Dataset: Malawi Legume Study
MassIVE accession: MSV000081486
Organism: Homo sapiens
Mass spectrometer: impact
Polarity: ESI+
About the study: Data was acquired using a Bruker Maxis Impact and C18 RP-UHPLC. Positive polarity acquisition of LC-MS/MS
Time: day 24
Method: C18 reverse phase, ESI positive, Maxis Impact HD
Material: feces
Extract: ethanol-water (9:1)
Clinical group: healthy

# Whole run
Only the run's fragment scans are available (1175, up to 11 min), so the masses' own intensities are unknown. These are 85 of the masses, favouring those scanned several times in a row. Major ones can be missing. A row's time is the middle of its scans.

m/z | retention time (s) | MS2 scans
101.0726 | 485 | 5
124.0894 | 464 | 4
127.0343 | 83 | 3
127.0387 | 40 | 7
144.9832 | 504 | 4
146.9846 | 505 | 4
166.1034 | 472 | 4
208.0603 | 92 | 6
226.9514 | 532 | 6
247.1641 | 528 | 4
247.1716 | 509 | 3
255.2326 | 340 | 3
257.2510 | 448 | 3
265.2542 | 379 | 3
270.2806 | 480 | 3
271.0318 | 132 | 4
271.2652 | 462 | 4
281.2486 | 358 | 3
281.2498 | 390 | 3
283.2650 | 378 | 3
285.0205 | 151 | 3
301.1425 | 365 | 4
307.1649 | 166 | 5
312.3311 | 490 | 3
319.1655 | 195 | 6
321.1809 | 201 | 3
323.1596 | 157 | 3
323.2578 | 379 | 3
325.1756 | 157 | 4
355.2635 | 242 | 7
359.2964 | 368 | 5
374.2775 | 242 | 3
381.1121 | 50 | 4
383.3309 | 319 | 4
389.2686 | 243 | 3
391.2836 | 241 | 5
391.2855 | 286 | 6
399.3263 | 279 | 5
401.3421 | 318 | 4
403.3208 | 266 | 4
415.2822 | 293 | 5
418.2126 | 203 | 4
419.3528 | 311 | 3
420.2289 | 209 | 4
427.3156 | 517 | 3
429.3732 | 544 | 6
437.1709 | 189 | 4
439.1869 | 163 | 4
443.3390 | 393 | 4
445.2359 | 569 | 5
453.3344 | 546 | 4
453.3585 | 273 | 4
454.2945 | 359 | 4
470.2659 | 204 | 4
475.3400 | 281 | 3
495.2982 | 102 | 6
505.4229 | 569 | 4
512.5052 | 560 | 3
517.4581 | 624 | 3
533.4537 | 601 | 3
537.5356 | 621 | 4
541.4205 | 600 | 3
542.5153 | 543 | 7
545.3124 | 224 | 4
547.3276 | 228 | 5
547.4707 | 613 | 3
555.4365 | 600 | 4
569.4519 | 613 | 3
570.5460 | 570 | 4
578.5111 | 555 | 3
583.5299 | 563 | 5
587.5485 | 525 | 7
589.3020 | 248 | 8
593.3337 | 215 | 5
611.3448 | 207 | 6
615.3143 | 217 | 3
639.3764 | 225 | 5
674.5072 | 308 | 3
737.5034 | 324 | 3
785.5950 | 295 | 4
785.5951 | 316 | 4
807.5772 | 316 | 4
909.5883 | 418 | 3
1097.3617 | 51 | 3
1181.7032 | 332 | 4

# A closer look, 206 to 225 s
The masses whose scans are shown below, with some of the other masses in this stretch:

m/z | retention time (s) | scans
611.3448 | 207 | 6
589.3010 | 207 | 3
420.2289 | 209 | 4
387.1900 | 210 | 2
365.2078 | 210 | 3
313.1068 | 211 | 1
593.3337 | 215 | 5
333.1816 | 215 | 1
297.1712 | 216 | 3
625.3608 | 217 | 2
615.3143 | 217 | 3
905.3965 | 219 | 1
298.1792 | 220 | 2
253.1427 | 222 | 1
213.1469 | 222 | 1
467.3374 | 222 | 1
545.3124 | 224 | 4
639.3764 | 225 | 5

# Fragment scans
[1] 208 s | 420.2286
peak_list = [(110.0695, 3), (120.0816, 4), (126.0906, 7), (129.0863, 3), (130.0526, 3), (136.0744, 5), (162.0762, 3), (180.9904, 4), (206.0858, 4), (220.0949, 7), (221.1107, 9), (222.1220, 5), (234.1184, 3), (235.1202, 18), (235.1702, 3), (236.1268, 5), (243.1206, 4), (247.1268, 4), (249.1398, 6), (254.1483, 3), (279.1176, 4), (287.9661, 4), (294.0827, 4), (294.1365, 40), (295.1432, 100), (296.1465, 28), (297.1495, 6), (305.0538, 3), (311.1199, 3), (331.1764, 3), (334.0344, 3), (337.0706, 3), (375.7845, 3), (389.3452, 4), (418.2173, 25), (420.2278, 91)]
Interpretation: Best ion formula, uncertain: C25H30N3O3+.

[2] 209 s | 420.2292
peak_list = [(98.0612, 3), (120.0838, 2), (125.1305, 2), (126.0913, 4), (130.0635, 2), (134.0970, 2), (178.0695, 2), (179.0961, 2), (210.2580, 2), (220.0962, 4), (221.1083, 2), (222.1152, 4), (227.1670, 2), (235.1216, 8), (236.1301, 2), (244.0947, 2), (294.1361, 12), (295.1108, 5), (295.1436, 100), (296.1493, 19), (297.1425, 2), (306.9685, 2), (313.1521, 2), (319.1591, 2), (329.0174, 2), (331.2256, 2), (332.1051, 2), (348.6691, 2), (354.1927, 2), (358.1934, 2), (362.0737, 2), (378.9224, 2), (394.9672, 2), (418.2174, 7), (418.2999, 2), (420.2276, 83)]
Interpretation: Best ion formula, uncertain: C25H30N3O3+.

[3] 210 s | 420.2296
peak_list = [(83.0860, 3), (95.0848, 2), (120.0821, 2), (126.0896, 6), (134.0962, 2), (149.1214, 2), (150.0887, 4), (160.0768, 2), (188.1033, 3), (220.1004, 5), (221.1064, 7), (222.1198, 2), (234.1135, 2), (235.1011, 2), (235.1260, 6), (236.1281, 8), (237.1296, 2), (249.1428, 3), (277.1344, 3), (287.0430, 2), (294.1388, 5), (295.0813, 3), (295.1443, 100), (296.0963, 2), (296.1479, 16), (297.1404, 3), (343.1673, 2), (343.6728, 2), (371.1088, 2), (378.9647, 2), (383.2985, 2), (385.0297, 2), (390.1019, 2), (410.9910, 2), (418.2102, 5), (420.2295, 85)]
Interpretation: Best ion formula, uncertain: C25H30N3O3+.

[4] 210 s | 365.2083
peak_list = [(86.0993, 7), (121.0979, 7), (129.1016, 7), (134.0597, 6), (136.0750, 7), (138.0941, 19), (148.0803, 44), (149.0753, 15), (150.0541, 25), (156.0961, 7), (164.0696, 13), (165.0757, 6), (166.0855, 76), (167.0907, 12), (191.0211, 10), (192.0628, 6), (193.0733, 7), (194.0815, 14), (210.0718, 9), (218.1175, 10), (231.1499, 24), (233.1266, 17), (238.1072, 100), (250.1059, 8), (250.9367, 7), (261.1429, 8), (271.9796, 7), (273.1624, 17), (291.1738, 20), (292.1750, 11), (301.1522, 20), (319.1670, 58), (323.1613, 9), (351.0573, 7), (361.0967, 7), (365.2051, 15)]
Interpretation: Best ion formula, uncertain: C19H29N2O5+.

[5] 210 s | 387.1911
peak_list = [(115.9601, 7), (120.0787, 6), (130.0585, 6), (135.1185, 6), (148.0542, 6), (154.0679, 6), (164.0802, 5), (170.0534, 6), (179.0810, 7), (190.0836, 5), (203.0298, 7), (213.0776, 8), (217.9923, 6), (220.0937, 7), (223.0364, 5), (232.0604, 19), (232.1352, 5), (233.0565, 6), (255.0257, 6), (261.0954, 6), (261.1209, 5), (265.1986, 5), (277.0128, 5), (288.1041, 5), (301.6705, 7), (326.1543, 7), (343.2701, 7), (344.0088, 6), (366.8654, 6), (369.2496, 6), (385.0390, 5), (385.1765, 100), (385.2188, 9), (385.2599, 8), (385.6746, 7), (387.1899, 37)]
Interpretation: Best ion formula, uncertain: C19H28N2NaO5+. Another ion of the same compound would help confirm this.

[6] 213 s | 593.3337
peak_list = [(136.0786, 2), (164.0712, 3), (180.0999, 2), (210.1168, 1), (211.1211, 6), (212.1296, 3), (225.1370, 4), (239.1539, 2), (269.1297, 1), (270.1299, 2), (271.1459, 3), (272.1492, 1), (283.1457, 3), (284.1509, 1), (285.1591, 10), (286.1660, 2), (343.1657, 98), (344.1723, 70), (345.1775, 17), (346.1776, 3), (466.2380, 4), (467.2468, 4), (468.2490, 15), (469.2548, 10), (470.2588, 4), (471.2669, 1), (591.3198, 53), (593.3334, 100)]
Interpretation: Likely formula C33H44N4O6 ([M+H]+, ion C33H45N4O6+). Likely class: Tetrapyrroles and derivatives.
Chance of each structure for C33H44N4O6 [M+H]+:
CCC1=C(C)C(=O)NC1CC1=NC(=Cc2[nH]c(CC3NC(=O)C(CC)C3C)c(C)c2CCC(=O)O)C(CCC(=O)O)=C1C (in silico), p=0.12
CCC=C(C)C(Cc1[nH]c(C=C2N=C(CC3NC(=O)C(C)=C3CC)C(C)=C2CCC(=O)O)c(CCC(=O)O)c1C)NC=O, p=0.04
not listed, p=0.84

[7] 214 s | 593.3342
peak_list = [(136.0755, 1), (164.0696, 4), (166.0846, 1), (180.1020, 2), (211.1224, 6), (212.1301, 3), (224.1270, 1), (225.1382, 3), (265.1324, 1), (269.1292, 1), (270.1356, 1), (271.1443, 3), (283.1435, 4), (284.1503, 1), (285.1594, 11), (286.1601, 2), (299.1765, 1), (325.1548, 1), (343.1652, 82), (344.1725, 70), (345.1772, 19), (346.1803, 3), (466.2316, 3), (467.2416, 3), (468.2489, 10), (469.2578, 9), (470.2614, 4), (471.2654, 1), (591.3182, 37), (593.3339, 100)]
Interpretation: Likely formula C33H44N4O6 ([M+H]+, ion C33H45N4O6+). Likely class: Tetrapyrroles and derivatives.
Chance of each structure for C33H44N4O6 [M+H]+:
CCC1=C(C)C(=O)NC1CC1=NC(=Cc2[nH]c(CC3NC(=O)C(CC)C3C)c(C)c2CCC(=O)O)C(CCC(=O)O)=C1C (in silico), p=0.12
CCC=C(C)C(Cc1[nH]c(C=C2N=C(CC3NC(=O)C(C)=C3CC)C(C)=C2CCC(=O)O)c(CCC(=O)O)c1C)NC=O, p=0.04
not listed, p=0.84

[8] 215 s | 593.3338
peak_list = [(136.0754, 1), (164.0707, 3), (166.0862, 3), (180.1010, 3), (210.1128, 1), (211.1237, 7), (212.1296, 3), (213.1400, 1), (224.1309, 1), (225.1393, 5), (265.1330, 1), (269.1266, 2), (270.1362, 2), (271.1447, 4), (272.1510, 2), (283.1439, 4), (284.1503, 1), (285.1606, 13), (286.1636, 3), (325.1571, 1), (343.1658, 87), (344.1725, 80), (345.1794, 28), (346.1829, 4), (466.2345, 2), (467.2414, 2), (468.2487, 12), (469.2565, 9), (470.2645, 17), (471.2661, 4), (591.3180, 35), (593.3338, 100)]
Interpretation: Likely formula C33H44N4O6 ([M+H]+, ion C33H45N4O6+). Likely class: Tetrapyrroles and derivatives.
Chance of each structure for C33H44N4O6 [M+H]+:
CCC1=C(C)C(=O)NC1CC1=NC(=Cc2[nH]c(CC3NC(=O)C(CC)C3C)c(C)c2CCC(=O)O)C(CCC(=O)O)=C1C (in silico), p=0.12
CCC=C(C)C(Cc1[nH]c(C=C2N=C(CC3NC(=O)C(C)=C3CC)C(C)=C2CCC(=O)O)c(CCC(=O)O)c1C)NC=O, p=0.04
not listed, p=0.84

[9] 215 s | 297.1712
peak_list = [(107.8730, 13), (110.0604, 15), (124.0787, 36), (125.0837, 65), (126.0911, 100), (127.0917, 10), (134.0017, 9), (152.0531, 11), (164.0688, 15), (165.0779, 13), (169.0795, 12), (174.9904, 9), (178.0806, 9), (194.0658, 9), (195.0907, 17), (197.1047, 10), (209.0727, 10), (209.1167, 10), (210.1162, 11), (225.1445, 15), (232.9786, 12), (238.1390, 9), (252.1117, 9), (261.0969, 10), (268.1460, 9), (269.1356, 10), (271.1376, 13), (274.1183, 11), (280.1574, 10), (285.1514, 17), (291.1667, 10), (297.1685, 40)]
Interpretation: Best ion formula, uncertain: C17H21N4O+.
Chance of each structure for C17H20N4O [M+H]+:
Vapitadine, NC(=O)c1cnc2n1CCc1ccccc1C21CCNCC1, p=0.25
not listed, p=0.75

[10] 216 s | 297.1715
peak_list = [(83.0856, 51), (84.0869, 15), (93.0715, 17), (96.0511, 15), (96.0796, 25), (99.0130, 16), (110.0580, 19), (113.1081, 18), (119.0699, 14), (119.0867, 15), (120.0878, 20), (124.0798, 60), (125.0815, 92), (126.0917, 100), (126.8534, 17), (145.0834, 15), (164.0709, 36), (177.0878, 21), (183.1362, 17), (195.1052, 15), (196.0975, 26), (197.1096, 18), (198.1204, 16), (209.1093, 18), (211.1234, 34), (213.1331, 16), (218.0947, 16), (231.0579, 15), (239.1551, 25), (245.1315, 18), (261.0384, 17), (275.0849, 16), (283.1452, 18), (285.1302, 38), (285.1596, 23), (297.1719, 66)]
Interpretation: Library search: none. Formula: undetermined. Small ions: 119.0867 C9H11+, 119.0699 C5H11O3+, 113.1081 C6H13N2+, 83.0856 C6H11+.

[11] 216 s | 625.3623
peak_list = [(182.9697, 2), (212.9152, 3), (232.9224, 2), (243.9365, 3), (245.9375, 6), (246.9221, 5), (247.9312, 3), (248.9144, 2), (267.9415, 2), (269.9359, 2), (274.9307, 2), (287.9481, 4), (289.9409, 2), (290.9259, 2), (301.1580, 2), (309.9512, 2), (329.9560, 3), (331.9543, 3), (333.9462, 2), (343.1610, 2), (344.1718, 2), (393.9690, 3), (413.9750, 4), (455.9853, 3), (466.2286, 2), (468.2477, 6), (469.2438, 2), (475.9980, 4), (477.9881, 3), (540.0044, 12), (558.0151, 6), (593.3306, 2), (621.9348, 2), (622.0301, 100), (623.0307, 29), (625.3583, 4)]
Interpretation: Best ion formula, uncertain: C34H49N4O7+. A better scan would help confirm this. Some main peaks are unassigned, so the spectrum may be mixed.

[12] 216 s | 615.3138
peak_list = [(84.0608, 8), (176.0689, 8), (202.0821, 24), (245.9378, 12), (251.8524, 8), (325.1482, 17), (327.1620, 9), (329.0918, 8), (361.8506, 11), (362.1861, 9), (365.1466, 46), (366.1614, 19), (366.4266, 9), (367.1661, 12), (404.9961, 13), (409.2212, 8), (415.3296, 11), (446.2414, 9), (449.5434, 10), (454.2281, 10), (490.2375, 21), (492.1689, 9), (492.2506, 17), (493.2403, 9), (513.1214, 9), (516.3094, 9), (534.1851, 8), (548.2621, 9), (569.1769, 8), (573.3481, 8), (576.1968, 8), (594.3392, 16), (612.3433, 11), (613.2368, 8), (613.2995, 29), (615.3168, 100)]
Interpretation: Elutes with scan 6, and the two masses fit one molecule, C33H44N4O6, as [M+H]+ there and [M+Na]+ here. The ion is then C33H44N4NaO6+.

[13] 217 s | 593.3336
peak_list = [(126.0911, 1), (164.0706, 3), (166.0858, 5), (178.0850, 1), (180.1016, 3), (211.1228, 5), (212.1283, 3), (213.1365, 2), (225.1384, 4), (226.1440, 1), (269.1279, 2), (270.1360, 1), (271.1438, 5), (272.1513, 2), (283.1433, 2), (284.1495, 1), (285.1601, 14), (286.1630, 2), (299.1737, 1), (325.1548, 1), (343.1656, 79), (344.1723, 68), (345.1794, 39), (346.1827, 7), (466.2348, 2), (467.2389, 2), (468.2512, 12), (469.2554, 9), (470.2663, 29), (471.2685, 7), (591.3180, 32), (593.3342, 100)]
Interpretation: Likely formula C33H44N4O6 ([M+H]+, ion C33H45N4O6+). Likely class: Tetrapyrroles and derivatives.
Chance of each structure for C33H44N4O6 [M+H]+:
CCC1=C(C)C(=O)NC1CC1=NC(=Cc2[nH]c(CC3NC(=O)C(CC)C3C)c(C)c2CCC(=O)O)C(CCC(=O)O)=C1C (in silico), p=0.12
CCC=C(C)C(Cc1[nH]c(C=C2N=C(CC3NC(=O)C(C)=C3CC)C(C)=C2CCC(=O)O)c(CCC(=O)O)c1C)NC=O, p=0.04
not listed, p=0.84

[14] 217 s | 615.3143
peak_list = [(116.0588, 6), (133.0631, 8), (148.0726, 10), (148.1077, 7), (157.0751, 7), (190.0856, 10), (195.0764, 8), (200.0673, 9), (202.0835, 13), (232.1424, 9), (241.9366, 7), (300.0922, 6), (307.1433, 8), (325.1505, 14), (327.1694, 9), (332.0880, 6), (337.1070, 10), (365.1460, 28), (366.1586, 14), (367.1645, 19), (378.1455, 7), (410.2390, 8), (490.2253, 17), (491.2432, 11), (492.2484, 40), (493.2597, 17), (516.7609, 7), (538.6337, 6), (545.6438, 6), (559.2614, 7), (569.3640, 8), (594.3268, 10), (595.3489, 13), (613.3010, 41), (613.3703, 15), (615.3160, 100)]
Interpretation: Comes out with scan 6, and together they fit one molecule, C33H44N4O6, as [M+H]+ there and [M+Na]+ here. So this ion is probably C33H44N4NaO6+.
Chance of each structure for C33H44N4O6 [M+Na]+:
Urobilinogen, CCC1=C(C)C(Cc2[nH]c(Cc3[nH]c(CC4NC(=O)C(C)=C4CC)c(C)c3CCC(=O)O)c(CCC(=O)O)c2C)NC1=O, p=0.47
not listed, p=0.53

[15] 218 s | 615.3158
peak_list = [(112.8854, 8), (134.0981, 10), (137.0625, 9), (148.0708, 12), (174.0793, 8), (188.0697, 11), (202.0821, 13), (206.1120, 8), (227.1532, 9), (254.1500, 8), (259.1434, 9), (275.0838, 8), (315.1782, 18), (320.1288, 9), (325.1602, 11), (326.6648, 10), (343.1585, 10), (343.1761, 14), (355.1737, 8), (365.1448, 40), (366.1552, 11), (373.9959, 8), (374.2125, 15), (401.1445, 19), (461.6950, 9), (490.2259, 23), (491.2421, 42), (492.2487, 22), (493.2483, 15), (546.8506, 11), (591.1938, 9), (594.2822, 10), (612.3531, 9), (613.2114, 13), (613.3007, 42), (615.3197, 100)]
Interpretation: Elutes with scan 6, and together they fit one molecule, C33H44N4O6, as [M+H]+ there and [M+Na]+ here. So this ion is probably C33H44N4NaO6+.
Chance of each structure for C33H44N4O6 [M+Na]+:
Urobilinogen, CCC1=C(C)C(Cc2[nH]c(Cc3[nH]c(CC4NC(=O)C(C)=C4CC)c(C)c3CCC(=O)O)c(CCC(=O)O)c2C)NC1=O, p=0.47
not listed, p=0.53

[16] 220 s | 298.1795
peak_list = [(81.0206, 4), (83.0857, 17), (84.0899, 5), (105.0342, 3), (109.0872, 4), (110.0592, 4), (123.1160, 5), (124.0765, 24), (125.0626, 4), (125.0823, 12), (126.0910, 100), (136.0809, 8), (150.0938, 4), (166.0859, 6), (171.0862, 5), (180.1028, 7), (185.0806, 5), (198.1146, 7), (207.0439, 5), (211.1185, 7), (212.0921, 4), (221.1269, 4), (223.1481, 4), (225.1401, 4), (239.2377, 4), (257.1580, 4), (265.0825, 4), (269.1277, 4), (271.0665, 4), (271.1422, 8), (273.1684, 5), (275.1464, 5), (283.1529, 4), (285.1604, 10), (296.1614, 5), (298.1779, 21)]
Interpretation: Best ion formula, uncertain: C19H24NO2+.

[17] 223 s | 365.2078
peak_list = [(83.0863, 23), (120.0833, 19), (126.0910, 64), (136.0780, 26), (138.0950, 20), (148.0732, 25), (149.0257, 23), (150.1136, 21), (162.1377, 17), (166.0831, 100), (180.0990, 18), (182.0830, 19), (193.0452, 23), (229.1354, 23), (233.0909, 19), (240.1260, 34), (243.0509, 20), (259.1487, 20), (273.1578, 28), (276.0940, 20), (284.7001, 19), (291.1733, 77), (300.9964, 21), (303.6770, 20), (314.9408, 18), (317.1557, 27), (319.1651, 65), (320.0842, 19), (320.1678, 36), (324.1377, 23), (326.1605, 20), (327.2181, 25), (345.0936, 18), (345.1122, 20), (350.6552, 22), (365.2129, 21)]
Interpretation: Best ion formula, uncertain: C19H29N2O5+. A better scan would help confirm this.

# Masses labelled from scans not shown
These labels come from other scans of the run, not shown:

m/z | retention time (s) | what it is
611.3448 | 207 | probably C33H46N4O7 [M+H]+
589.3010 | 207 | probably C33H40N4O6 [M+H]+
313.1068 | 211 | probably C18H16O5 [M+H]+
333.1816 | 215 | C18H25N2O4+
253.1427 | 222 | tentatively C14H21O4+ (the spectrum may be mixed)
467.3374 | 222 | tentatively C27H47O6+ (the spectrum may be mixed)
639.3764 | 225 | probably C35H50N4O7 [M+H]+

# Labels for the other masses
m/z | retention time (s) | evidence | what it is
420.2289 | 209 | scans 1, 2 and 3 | tentatively C25H30N3O3+
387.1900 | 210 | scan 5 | tentatively C19H28N2NaO5+
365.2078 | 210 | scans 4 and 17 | tentatively C19H29N2O5+
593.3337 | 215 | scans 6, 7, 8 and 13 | probably C33H44N4O6 [M+H]+
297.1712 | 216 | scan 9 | tentatively C17H21N4O+
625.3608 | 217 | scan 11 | tentatively C34H49N4O7+ (the spectrum may be mixed)
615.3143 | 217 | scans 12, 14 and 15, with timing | probably [M+Na]+ of the molecule that gives 593.3337 (C33H44N4O6)
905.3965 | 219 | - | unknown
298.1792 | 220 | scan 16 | tentatively C19H24NO2+
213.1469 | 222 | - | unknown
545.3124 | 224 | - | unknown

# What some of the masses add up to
- At 215 s, 2 masses probably come from one molecule, C33H44N4O6: 593.3337 [M+H]+ and 615.3143 [M+Na]+.